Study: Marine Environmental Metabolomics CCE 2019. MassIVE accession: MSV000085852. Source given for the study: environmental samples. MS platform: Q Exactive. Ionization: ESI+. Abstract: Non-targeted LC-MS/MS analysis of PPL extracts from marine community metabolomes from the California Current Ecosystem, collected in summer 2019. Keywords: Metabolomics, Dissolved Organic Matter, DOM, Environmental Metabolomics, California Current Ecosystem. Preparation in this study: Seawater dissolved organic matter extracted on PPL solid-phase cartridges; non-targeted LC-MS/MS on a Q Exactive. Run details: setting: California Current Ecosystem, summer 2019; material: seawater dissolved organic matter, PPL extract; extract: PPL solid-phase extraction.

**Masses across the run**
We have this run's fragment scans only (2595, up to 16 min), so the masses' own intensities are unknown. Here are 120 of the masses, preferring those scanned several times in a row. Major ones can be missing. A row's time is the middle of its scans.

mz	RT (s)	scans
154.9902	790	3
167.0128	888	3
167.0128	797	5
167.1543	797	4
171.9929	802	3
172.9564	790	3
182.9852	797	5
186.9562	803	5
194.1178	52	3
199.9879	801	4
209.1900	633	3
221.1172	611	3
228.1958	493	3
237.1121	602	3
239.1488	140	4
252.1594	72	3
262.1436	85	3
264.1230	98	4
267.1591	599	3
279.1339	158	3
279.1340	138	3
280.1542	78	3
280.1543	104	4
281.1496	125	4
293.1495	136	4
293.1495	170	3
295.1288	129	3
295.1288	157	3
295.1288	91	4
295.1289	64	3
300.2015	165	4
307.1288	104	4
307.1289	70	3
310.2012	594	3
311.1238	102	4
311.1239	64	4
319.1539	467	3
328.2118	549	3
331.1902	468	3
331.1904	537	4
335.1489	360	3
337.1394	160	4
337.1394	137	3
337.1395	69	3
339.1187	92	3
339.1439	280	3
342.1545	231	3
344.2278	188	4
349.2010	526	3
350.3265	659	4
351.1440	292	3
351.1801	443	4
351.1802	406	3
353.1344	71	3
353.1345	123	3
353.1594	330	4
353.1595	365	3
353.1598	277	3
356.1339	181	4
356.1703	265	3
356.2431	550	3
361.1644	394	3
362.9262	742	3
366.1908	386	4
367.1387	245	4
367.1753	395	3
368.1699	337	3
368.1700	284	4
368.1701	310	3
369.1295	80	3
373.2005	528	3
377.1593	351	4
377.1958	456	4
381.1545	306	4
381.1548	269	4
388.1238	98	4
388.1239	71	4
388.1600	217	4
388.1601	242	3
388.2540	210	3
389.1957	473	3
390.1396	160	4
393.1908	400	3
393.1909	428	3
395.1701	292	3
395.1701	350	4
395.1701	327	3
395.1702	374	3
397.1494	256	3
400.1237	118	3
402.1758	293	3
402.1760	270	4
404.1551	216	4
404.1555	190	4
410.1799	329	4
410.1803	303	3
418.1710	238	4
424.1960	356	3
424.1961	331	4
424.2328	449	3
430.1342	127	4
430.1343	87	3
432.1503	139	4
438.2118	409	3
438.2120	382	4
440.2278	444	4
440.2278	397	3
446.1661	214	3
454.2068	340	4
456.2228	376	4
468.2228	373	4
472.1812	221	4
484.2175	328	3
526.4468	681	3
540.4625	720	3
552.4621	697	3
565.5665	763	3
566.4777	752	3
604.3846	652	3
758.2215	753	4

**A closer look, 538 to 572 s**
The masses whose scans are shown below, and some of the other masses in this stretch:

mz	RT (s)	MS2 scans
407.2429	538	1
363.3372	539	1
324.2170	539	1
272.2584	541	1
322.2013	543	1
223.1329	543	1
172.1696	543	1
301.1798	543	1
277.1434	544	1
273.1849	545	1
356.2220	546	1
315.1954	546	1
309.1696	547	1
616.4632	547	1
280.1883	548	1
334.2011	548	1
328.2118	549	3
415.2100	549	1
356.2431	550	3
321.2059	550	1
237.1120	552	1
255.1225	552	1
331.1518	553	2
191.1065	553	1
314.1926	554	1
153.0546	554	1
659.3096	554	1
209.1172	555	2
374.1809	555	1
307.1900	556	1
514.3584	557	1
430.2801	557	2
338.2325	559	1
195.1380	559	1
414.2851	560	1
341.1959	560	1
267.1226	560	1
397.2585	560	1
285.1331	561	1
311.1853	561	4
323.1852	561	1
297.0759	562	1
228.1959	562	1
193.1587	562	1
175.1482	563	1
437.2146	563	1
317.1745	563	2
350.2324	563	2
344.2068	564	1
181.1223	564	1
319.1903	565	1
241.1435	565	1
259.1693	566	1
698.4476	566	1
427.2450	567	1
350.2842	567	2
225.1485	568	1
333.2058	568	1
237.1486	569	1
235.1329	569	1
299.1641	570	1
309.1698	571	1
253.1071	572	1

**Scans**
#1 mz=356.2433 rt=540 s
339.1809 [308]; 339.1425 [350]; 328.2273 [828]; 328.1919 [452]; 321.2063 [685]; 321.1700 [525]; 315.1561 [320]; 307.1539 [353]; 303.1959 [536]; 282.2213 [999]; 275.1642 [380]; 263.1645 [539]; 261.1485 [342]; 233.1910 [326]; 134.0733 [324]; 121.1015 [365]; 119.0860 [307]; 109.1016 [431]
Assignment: Best ion formula, uncertain: C19H34NO5+. Confidence 0.63.
Peak formulas, by exact mass: 109.1016 C8H13+ | 119.0860 C9H11+ | 121.1015 C9H13+ | 134.0733 C9H10O+• | 233.1910 C16H25O+ | 261.1485 C16H21O3+ | 263.1645 C16H23O3+ | 275.1642 C17H23O3+ | 303.1959 C19H27O3+ (2 H2O + NH3 lost) | 321.2063 C19H29O4+ (H2O + NH3 lost)

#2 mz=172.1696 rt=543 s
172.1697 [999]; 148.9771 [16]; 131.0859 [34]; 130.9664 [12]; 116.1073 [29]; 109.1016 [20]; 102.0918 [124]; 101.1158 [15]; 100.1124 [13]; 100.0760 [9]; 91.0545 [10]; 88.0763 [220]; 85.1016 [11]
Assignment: Ion C10H22NO+, likely [M+H]+ of C10H21NO; structure open. Confidence 0.96.
Candidates for C10H21NO [M+H]+, with the chance of each: Decanamide, CCCCCCCCCC(N)=O (12%) | N,N-Dimethyloctanamide, CCCCCCCC(=O)N(C)C (7%) | not listed (81%)
Peak formulas, by exact mass: 85.1016 C6H13+ (C4H9NO lost) | 88.0763 C4H10NO+ (C6H12 lost) | 100.0760 C5H10NO+ (C5H12 lost) | 100.1124 C6H14N+ (C4H8O lost) | 102.0918 C5H12NO+ (C5H10 lost) | 109.1016 C8H13+ | 116.1073 C6H14NO+ (C4H8 lost) | 172.1697 C10H22NO+ precursor

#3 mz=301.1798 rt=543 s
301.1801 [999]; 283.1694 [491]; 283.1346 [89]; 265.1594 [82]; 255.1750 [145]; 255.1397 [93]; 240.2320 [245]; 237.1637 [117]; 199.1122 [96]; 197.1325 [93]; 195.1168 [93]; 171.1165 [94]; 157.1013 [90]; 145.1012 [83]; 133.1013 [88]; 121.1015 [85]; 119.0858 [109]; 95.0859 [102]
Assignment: Composition C19H25O3+; not identified further. Confidence 1.00.
Peak formulas, by exact mass: 95.0859 C7H11+ | 119.0858 C9H11+ | 121.1015 C9H13+ | 157.1013 C12H13+ | 171.1165 C13H15+ | 195.1168 C15H15+ | 197.1325 C15H17+ | 199.1122 C14H15O+ | 237.1637 C18H21+ (CH2O2 + H2O lost) | 255.1750 C18H23O+ (CH2O2 lost) | 265.1594 C19H21O+ (2 H2O lost) | 283.1694 C19H23O2+ (H2O lost) | 301.1801 C19H25O3+ precursor

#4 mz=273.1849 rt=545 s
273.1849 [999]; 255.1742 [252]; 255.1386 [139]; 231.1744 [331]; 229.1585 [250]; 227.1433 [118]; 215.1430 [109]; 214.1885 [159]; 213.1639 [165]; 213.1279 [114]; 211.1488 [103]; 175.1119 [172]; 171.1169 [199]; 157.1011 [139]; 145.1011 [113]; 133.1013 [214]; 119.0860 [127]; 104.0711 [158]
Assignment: Composition C18H25O2+; not identified further. Confidence 1.00.
Peak formulas, by exact mass: 119.0860 C9H11+ | 157.1011 C12H13+ | 171.1169 C13H15+ | 175.1119 C12H15O+ (C6H10O lost) | 211.1488 C16H19+ (C2H6O2 lost) | 213.1279 C15H17O+ (C3H8O lost) | 213.1639 C16H21+ (C2H4O2 lost) | 215.1430 C15H19O+ (C3H6O lost) | 227.1433 C16H19O+ (C2H6O lost) | 229.1585 C16H21O+ (C2H4O lost) | 231.1744 C16H23O+ (C2H2O lost) | 255.1742 C18H23O+ (H2O lost) | 273.1849 C18H25O2+ precursor

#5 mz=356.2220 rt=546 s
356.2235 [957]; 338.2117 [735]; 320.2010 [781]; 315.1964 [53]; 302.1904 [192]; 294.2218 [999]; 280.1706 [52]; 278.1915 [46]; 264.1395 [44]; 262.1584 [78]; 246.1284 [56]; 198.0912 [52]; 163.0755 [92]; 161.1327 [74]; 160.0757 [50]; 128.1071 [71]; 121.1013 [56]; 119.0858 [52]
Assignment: Composition C22H30NO3+; not identified further. Confidence 1.00.
Peak formulas, by exact mass: 119.0858 C9H11+ | 121.1013 C9H13+ | 128.1071 C7H14NO+ | 160.0757 C10H10NO+ | 161.1327 C12H17+ | 163.0755 C10H11O2+ | 198.0912 C13H12NO+ | 278.1915 C20H24N+ (C2H6O3 lost) | 280.1706 C19H22NO+ (C3H8O2 lost) | 294.2218 C21H28N+ (CH2O3 lost) | 302.1904 C22H24N+ (3 H2O lost) | 315.1964 C20H27O3+ (C2H3N lost) | 320.2010 C22H26NO+ (2 H2O lost) | 338.2117 C22H28NO2+ (H2O lost) | 356.2235 C22H30NO3+ precursor

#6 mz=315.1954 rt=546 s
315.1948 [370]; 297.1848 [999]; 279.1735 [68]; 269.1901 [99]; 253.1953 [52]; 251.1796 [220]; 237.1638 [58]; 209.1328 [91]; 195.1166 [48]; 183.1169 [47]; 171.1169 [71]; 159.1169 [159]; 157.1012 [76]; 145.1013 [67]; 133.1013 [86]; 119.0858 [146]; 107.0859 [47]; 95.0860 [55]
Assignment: Composition C20H27O3+; not identified further. Confidence 1.00.
Peak formulas, by exact mass: 95.0860 C7H11+ | 107.0859 C8H11+ | 119.0858 C9H11+ | 157.1012 C12H13+ | 159.1169 C12H15+ | 171.1169 C13H15+ | 183.1169 C14H15+ | 195.1166 C15H15+ | 209.1328 C16H17+ | 237.1638 C18H21+ (C2H6O3 lost) | 251.1796 C19H23+ (CH2O2 + H2O lost) | 253.1953 C19H25+ (CH2O3 lost) | 269.1901 C19H25O+ (CH2O2 lost) | 297.1848 C20H25O2+ (H2O lost) | 315.1948 C20H27O3+ precursor

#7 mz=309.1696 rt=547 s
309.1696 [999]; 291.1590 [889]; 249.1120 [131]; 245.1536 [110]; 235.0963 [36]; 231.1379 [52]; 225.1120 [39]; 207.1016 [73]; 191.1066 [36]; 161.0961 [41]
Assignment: Ion C17H25O5+, likely [M+H]+ of C17H24O5; structure open. Confidence 0.99.
Peak formulas, by exact mass: 161.0961 C11H13O+ | 191.1066 C12H15O2+ | 207.1016 C12H15O3+ | 225.1120 C12H17O4+ (C5H8O lost) | 231.1379 C15H19O2+ (C2H6O3 lost) | 235.0963 C13H15O4+ (C4H10O lost) | 245.1536 C16H21O2+ (CH2O2 + H2O lost) | 249.1120 C14H17O4+ (C3H8O lost) | 291.1590 C17H23O4+ (H2O lost) | 309.1696 C17H25O5+ precursor

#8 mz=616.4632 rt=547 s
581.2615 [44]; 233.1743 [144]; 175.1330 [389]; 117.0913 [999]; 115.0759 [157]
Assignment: PPG (10), CC(O)COC(C)COC(C)COC(C)COC(C)COC(C)COC(C)COC(C)COC(C)COC(C)CO or a close isomer (C30H62O11, [M+NH4]+). Confidence 0.93. Class: Organooxygen compounds.
Candidates for C30H62O11 [M+NH4]+, with the chance of each: PPG (10), CC(O)COC(C)COC(C)COC(C)COC(C)COC(C)COC(C)COC(C)COC(C)COC(C)CO (47%) | CC(O)COC(C)COC(C)COC(C)COC(C)COCC(C)OCC(C)OCC(C)OCC(C)OCC(C)O (10%) | not listed (43%)
Peak formulas, by exact mass: 115.0759 C6H11O2+ | 117.0913 C6H13O2+ | 175.1330 C9H19O3+

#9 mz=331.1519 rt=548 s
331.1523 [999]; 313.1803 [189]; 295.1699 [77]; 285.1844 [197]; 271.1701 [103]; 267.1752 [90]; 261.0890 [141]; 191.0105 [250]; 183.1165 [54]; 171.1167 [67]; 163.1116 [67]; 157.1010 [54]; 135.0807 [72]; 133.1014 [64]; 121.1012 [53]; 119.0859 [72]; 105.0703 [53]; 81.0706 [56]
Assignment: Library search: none. No formula scored well. Low-mass fragments fit 135.0807 C9H11O+, 121.1012 C9H13+, 119.0859 C9H11+, 105.0703 C8H9+, 81.0706 C6H9+.

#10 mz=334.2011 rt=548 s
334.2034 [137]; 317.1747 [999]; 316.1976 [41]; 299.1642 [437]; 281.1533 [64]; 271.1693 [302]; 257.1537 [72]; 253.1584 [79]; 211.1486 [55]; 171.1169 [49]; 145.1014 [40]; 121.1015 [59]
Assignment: Ion C19H28NO4+, likely [M+NH4]+ of C19H24O4; structure open. Confidence 0.99.
Peak formulas, by exact mass: 121.1015 C9H13+ | 171.1169 C13H15+ | 211.1486 C16H19+ | 257.1537 C17H21O2+ (C2H7NO2 lost) | 271.1693 C18H23O2+ (CH5NO2 lost) | 299.1642 C19H23O3+ (H2O + NH3 lost) | 317.1747 C19H25O4+ (NH3 lost) | 334.2034 C19H28NO4+ precursor

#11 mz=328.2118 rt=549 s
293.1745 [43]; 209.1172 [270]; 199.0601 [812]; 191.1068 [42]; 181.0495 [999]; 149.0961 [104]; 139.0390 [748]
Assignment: Ion C17H30NO5+, likely [M+NH4]+ of C17H26O5; structure open. Confidence 0.87.
Peak formulas, by exact mass: 139.0390 C7H7O3+ | 149.0961 C10H13O+ | 199.0601 C9H11O5+ | 209.1172 C12H17O3+

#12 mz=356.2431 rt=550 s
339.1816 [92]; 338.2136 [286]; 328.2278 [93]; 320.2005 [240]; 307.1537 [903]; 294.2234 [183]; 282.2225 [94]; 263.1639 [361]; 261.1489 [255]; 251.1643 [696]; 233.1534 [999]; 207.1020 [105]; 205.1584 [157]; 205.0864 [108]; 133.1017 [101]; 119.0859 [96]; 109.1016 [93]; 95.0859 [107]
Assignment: Best ion formula, uncertain: C19H34NO5+.

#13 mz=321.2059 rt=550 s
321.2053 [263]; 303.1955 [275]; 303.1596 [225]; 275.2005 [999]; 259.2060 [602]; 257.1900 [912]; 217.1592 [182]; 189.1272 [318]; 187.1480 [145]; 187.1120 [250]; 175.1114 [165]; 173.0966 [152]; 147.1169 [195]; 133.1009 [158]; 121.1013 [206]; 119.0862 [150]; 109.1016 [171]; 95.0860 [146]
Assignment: Ion C19H29O4+, likely [M+H]+ of C19H28O4; structure open. Confidence 0.88.
Peak formulas, by exact mass: 95.0860 C7H11+ | 109.1016 C8H13+ | 119.0862 C9H11+ | 121.1013 C9H13+ | 147.1169 C11H15+ | 173.0966 C12H13O+ | 175.1114 C12H15O+ | 187.1120 C13H15O+ | 187.1480 C14H19+ | 189.1272 C13H17O+ | 217.1592 C15H21O+ | 257.1900 C18H25O+ (CH2O2 + H2O lost) | 259.2060 C18H27O+ (CH2O3 lost) | 275.2005 C18H27O2+ (CH2O2 lost) | 303.1955 C19H27O3+ (H2O lost) | 321.2053 C19H29O4+ precursor

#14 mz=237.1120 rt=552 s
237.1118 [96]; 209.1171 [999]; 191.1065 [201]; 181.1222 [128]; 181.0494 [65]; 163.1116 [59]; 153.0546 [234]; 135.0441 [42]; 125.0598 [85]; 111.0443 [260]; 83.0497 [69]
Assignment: Composition C13H17O4+; not identified further. Confidence 0.99.
Candidates for C13H16O4 [M+H]+, with the chance of each: CC1(C)CC(=O)C2=C(C1)OC1OC(=O)CC21C (6%) | CC1(C)CC(=O)C2=C(C1)OC1(CCC(=O)O1)C2 (6%) | not listed (88%)
Peak formulas, by exact mass: 83.0497 C5H7O+ | 111.0443 C6H7O2+ | 125.0598 C7H9O2+ | 135.0441 C8H7O2+ | 153.0546 C8H9O3+ (C5H8O lost) | 163.1116 C11H15O+ (C2H2O3 lost) | 181.0494 C9H9O4+ (C4H8 lost) | 181.1222 C11H17O2+ (C2O2 lost) | 191.1065 C12H15O2+ (CH2O2 lost) | 209.1171 C12H17O3+ (CO lost) | 237.1118 C13H17O4+ precursor

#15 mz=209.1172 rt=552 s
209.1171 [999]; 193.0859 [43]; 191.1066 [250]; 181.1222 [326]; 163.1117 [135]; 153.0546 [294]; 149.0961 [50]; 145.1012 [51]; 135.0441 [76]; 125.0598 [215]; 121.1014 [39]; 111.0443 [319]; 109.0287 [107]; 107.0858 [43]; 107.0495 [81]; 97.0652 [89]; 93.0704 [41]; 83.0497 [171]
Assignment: Composition C12H17O3+; not identified further. Confidence 1.00.
Peak formulas, by exact mass: 83.0497 C5H7O+ | 93.0704 C7H9+ | 97.0652 C6H9O+ | 107.0495 C7H7O+ | 107.0858 C8H11+ | 109.0287 C6H5O2+ | 111.0443 C6H7O2+ (C6H10O lost) | 121.1014 C9H13+ (C3H4O3 lost) | 125.0598 C7H9O2+ (C5H8O lost) | 135.0441 C8H7O2+ (C4H10O lost) | 149.0961 C10H13O+ (C2H4O2 lost) | 153.0546 C8H9O3+ (C4H8 lost) | 163.1117 C11H15O+ (CH2O2 lost) | 181.1222 C11H17O2+ (CO lost) | 191.1066 C12H15O2+ (H2O lost) | 193.0859 C11H13O3+ (CH4 lost) | 209.1171 C12H17O3+ precursor

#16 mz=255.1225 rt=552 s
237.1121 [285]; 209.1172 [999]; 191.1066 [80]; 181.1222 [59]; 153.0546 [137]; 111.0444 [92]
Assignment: Composition C13H19O5+; not identified further. Confidence 1.00.
Peak formulas, by exact mass: 111.0444 C6H7O2+ | 153.0546 C8H9O3+ | 181.1222 C11H17O2+ (C2H2O3 lost) | 191.1066 C12H15O2+ (CH2O2 + H2O lost) | 209.1172 C12H17O3+ (CH2O2 lost) | 237.1121 C13H17O4+ (H2O lost)

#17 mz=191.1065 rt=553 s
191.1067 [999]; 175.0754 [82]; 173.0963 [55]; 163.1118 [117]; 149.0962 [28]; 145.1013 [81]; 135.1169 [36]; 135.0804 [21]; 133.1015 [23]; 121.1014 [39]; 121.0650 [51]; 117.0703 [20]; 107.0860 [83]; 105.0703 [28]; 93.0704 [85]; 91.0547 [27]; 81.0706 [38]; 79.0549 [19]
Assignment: Composition C12H15O2+; not identified further. Confidence 1.00.
Peak formulas, by exact mass: 79.0549 C6H7+ | 81.0706 C6H9+ | 91.0547 C7H7+ | 93.0704 C7H9+ (C5H6O2 lost) | 105.0703 C8H9+ (C4H6O2 lost) | 107.0860 C8H11+ (C4H4O2 lost) | 117.0703 C9H9+ (C3H6O2 lost) | 121.0650 C8H9O+ (C4H6O lost) | 121.1014 C9H13+ (C3H2O2 lost) | 135.0804 C9H11O+ (C3H4O lost) | 135.1169 C10H15+ (C2O2 lost) | 149.0962 C10H13O+ (C2H2O lost) | 163.1118 C11H15O+ (CO lost) | 173.0963 C12H13O+ (H2O lost) | 175.0754 C11H11O2+ (CH4 lost) | 191.1067 C12H15O2+ precursor

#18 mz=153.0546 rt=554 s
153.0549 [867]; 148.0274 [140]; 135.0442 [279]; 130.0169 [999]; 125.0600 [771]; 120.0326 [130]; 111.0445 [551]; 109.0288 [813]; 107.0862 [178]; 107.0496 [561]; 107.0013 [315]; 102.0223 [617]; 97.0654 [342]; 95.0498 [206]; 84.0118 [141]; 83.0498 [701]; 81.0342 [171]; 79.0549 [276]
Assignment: Ion C8H9O3+, likely [M+H]+ of C8H8O3; structure open. Confidence 0.91.
Candidates for C8H8O3 [M+H]+, with the chance of each: Tetrahydrophthalic anhydride, O=C1OC(=O)C2CC=CCC12 (9%) | Ortho-Vanillin, COc1cccc(C=O)c1O (4%) | 5-(2-oxopropyl)pyran-2-one, CC(=O)Cc1ccc(=O)oc1 (3%) | not listed (84%)
Peak formulas, by exact mass: 79.0549 C6H7+ (C2H2O3 lost) | 81.0342 C5H5O+ (C3H4O2 lost) | 83.0498 C5H7O+ (C3H2O2 lost) | 95.0498 C6H7O+ (C2H2O2 lost) | 97.0654 C6H9O+ (C2O2 lost) | 107.0496 C7H7O+ (CH2O2 lost) | 109.0288 C6H5O2+ (C2H4O lost) | 111.0445 C6H7O2+ (C2H2O lost) | 125.0600 C7H9O2+ (CO lost) | 135.0442 C8H7O2+ (H2O lost) | 153.0549 C8H9O3+ precursor

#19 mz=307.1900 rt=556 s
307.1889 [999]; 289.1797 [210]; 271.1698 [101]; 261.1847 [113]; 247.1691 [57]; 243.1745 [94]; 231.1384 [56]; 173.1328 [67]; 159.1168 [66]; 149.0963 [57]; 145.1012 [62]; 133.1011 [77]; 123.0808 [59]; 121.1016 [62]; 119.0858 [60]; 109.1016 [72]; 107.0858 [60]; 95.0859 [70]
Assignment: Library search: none. No formula scored well. Precursor loses H2O to 289.1797, 2 H2O to 271.1698, CH2O2 to 261.1847, CH2O2 + H2O to 243.1745. Low-mass fragments fit 173.1328 C13H17+, 149.0963 C10H13O+, 123.0808 C8H11O+, 121.1016 C9H13+, 119.0858 C9H11+, 109.1016 C8H13+, 107.0858 C8H11+, 95.0859 C7H11+.

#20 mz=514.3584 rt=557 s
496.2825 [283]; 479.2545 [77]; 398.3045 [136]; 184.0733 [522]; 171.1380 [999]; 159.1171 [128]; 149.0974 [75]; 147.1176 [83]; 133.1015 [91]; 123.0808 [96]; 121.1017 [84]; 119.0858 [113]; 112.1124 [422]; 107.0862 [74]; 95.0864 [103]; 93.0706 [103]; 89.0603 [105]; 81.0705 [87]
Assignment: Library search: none. No formula scored well. Low-mass fragments fit 171.1380 C10H19O2+, 159.1171 C12H15+, 147.1176 C11H15+, 123.0808 C8H11O+, 121.1017 C9H13+, 119.0858 C9H11+, 112.1124 C7H14N+, 107.0862 C8H11+, 93.0706 C7H9+, 89.0603 C4H9O2+, 81.0705 C6H9+.

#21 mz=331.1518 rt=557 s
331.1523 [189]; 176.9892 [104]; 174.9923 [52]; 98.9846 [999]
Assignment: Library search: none. Candidate ion formulas, none certain: C12H28O8P+ 0.32.

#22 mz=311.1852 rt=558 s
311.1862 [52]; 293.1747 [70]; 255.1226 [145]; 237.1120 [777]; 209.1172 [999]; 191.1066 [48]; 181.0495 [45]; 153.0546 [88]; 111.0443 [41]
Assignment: Best ion formula, uncertain: C17H27O5+. Confidence 0.83.
Peak formulas, by exact mass: 111.0443 C6H7O2+ | 153.0546 C8H9O3+ | 181.0495 C9H9O4+ | 191.1066 C12H15O2+ | 209.1172 C12H17O3+ | 237.1120 C13H17O4+ (C4H10O lost) | 255.1226 C13H19O5+ (C4H8 lost) | 293.1747 C17H25O4+ (H2O lost) | 311.1862 C17H27O5+ precursor

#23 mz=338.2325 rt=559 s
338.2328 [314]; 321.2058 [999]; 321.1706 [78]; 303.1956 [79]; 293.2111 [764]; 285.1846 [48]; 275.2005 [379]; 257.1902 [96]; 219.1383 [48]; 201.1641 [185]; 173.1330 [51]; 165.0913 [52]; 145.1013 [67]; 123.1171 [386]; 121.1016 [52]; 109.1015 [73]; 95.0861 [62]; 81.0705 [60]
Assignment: Ion C19H32NO4+, likely [M+NH4]+ of C19H28O4; structure open. Confidence 0.98.
Peak formulas, by exact mass: 81.0705 C6H9+ | 95.0861 C7H11+ | 109.1015 C8H13+ | 121.1016 C9H13+ | 123.1171 C9H15+ | 165.0913 C10H13O2+ | 173.1330 C13H17+ | 201.1641 C15H21+ | 219.1383 C14H19O2+ | 257.1902 C18H25O+ | 275.2005 C18H27O2+ (CH5NO2 lost) | 293.2111 C18H29O3+ (CH3NO lost) | 303.1956 C19H27O3+ (H2O + NH3 lost) | 338.2328 C19H32NO4+ precursor

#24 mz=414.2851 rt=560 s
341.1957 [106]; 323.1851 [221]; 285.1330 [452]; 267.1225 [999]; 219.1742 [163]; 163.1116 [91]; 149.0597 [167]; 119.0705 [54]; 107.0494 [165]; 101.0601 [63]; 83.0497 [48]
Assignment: Composition C22H40NO6+; not identified further. Some main peaks are unassigned, so the spectrum may be mixed.

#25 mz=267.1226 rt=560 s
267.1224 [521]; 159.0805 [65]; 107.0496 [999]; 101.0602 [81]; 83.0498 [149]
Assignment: Composition C14H19O5+; not identified further. Confidence 0.99.
Peak formulas, by exact mass: 83.0498 C5H7O+ | 101.0602 C5H9O2+ | 107.0496 C7H7O+ | 159.0805 C11H11O+ | 267.1224 C14H19O5+ precursor

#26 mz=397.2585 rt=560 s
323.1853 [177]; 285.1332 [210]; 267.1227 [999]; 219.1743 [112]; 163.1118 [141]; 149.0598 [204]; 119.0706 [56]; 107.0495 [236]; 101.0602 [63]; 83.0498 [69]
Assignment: Likely CC(C)(C)c1cc(CCC(=O)OCC(CO)(CO)CO)cc(C(C)(C)C)c1O (C22H36O6, [M+H]+). Confidence 0.71. Class: Fatty Acyls.
Candidates for C22H36O6 [M+H]+, with the chance of each: CC(C)(C)c1cc(CCC(=O)OCC(CO)(CO)CO)cc(C(C)(C)C)c1O (71%) | CC(C)(C)c1cc(CCC(=O)C(O)C(CO)(CO)CO)cc(C(C)(C)C)c1O (3%) | not listed (26%)
Peak formulas, by exact mass: 83.0498 C5H7O+ | 101.0602 C5H9O2+ | 107.0495 C7H7O+ hydroxybenzyl | 119.0706 C5H11O3+ (*CC(CO)(CO)CO) | 149.0598 C9H9O2+ | 163.1118 C11H15O+ | 219.1743 C15H23O+ (*Cc1cc(C(C)(C)C)c(O)c(C(C)(C)C)c1) | 267.1227 C14H19O5+ | 285.1332 C14H21O6+ | 323.1853 C18H27O5+ (C4H10O lost)

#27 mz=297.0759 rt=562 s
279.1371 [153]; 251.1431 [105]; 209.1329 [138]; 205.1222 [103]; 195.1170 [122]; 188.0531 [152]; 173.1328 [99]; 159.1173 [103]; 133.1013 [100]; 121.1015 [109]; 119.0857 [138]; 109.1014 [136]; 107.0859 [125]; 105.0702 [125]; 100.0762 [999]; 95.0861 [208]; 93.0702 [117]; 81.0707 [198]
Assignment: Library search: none. No formula scored well. Low-mass fragments fit 100.0762 C5H10NO+, 95.0861 C7H11+, 93.0702 C7H9+.

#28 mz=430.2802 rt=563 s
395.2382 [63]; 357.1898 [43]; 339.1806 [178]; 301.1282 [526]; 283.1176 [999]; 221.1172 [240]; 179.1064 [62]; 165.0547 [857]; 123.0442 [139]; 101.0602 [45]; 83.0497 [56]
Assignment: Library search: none. No formula scored well. Low-mass fragments fit 123.0442 C7H7O2+, 83.0497 C5H7O+.

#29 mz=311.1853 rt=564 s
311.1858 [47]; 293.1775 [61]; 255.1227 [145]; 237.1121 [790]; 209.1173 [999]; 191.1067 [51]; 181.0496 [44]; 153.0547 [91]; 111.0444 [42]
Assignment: Ion C17H27O5+, likely [M+H]+ of C17H26O5; structure open. Confidence 0.83.
Peak formulas, by exact mass: 111.0444 C6H7O2+ | 153.0547 C8H9O3+ | 181.0496 C9H9O4+ | 191.1067 C12H15O2+ | 209.1173 C12H17O3+ | 237.1121 C13H17O4+ (C4H10O lost) | 255.1227 C13H19O5+ (C4H8 lost) | 311.1858 C17H27O5+ precursor

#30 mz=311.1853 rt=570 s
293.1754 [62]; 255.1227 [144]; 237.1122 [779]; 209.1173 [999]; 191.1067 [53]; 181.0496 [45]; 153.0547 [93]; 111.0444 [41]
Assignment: Ion C17H27O5+, likely [M+H]+ of C17H26O5; structure open. Confidence 0.83.
Peak formulas, by exact mass: 111.0444 C6H7O2+ | 153.0547 C8H9O3+ | 181.0496 C9H9O4+ | 191.1067 C12H15O2+ | 209.1173 C12H17O3+ | 237.1122 C13H17O4+ (C4H10O lost) | 255.1227 C13H19O5+ (C4H8 lost) | 293.1754 C17H25O4+ (H2O lost)

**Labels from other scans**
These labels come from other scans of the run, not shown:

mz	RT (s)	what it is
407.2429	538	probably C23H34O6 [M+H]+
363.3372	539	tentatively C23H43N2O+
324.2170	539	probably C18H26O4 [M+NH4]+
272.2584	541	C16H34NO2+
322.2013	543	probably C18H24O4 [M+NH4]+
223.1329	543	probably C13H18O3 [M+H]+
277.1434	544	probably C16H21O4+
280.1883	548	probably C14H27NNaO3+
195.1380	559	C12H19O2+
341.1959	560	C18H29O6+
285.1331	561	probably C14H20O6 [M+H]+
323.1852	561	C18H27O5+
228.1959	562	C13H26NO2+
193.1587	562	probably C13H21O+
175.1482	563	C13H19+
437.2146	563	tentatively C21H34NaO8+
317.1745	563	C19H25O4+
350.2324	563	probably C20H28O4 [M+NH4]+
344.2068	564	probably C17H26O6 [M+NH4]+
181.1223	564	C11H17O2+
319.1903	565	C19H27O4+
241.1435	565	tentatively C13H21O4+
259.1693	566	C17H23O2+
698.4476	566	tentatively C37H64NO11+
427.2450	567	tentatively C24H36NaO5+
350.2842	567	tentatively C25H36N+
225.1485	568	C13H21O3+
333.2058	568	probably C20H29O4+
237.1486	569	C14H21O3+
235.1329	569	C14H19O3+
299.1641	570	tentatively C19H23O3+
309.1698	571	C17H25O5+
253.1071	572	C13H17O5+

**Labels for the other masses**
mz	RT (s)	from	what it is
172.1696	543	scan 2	probably C10H21NO [M+H]+
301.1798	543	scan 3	C19H25O3+
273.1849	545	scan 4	C18H25O2+
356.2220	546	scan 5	C22H30NO3+
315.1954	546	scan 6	C20H27O3+
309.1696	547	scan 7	probably C17H24O5 [M+H]+
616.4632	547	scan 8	PPG (10) or an isomer, C30H62O11 [M+NH4]+, usually a lab contaminant
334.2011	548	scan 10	probably C19H24O4 [M+NH4]+
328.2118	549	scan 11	probably C17H26O5 [M+NH4]+
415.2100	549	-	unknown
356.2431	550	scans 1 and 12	tentatively C19H34NO5+
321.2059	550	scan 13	probably C19H28O4 [M+H]+
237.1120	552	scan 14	C13H17O4+
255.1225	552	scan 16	C13H19O5+
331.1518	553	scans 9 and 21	unknown
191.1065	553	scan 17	C12H15O2+
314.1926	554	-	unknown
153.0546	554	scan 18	probably C8H8O3 [M+H]+
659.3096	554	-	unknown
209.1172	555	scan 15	C12H17O3+
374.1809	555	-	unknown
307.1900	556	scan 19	unknown
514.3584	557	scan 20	unknown
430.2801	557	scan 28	unknown
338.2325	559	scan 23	probably C19H28O4 [M+NH4]+
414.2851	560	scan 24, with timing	probably [M+NH4]+ of the molecule that gives 397.2585 (C22H36O6), usually a lab contaminant
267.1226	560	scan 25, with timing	probably [M+H-H2O]+ of the molecule that gives 285.1331 (C14H20O6)
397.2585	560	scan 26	likely CC(C)(C)c1cc(CCC(=O)OCC(CO)(CO)CO)cc(C(C)(C)C)c1O, C22H36O6 [M+H]+, usually a lab contaminant
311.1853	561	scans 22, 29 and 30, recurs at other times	probably C17H26O5 [M+H]+ (perhaps background, or a peak's tail)
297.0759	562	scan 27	unknown

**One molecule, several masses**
- At 560 s, 2 masses probably come from one molecule, likely CC(C)(C)c1cc(CCC(=O)OCC(CO)(CO)CO)cc(C(C)(C)C)c1O (C22H36O6), usually a lab contaminant: 397.2585 [M+H]+ and 414.2851 [M+NH4]+.
- At 561 s, 2 masses probably come from one molecule, C14H20O6: 285.1331 [M+H]+ and 267.1226 [M+H-H2O]+.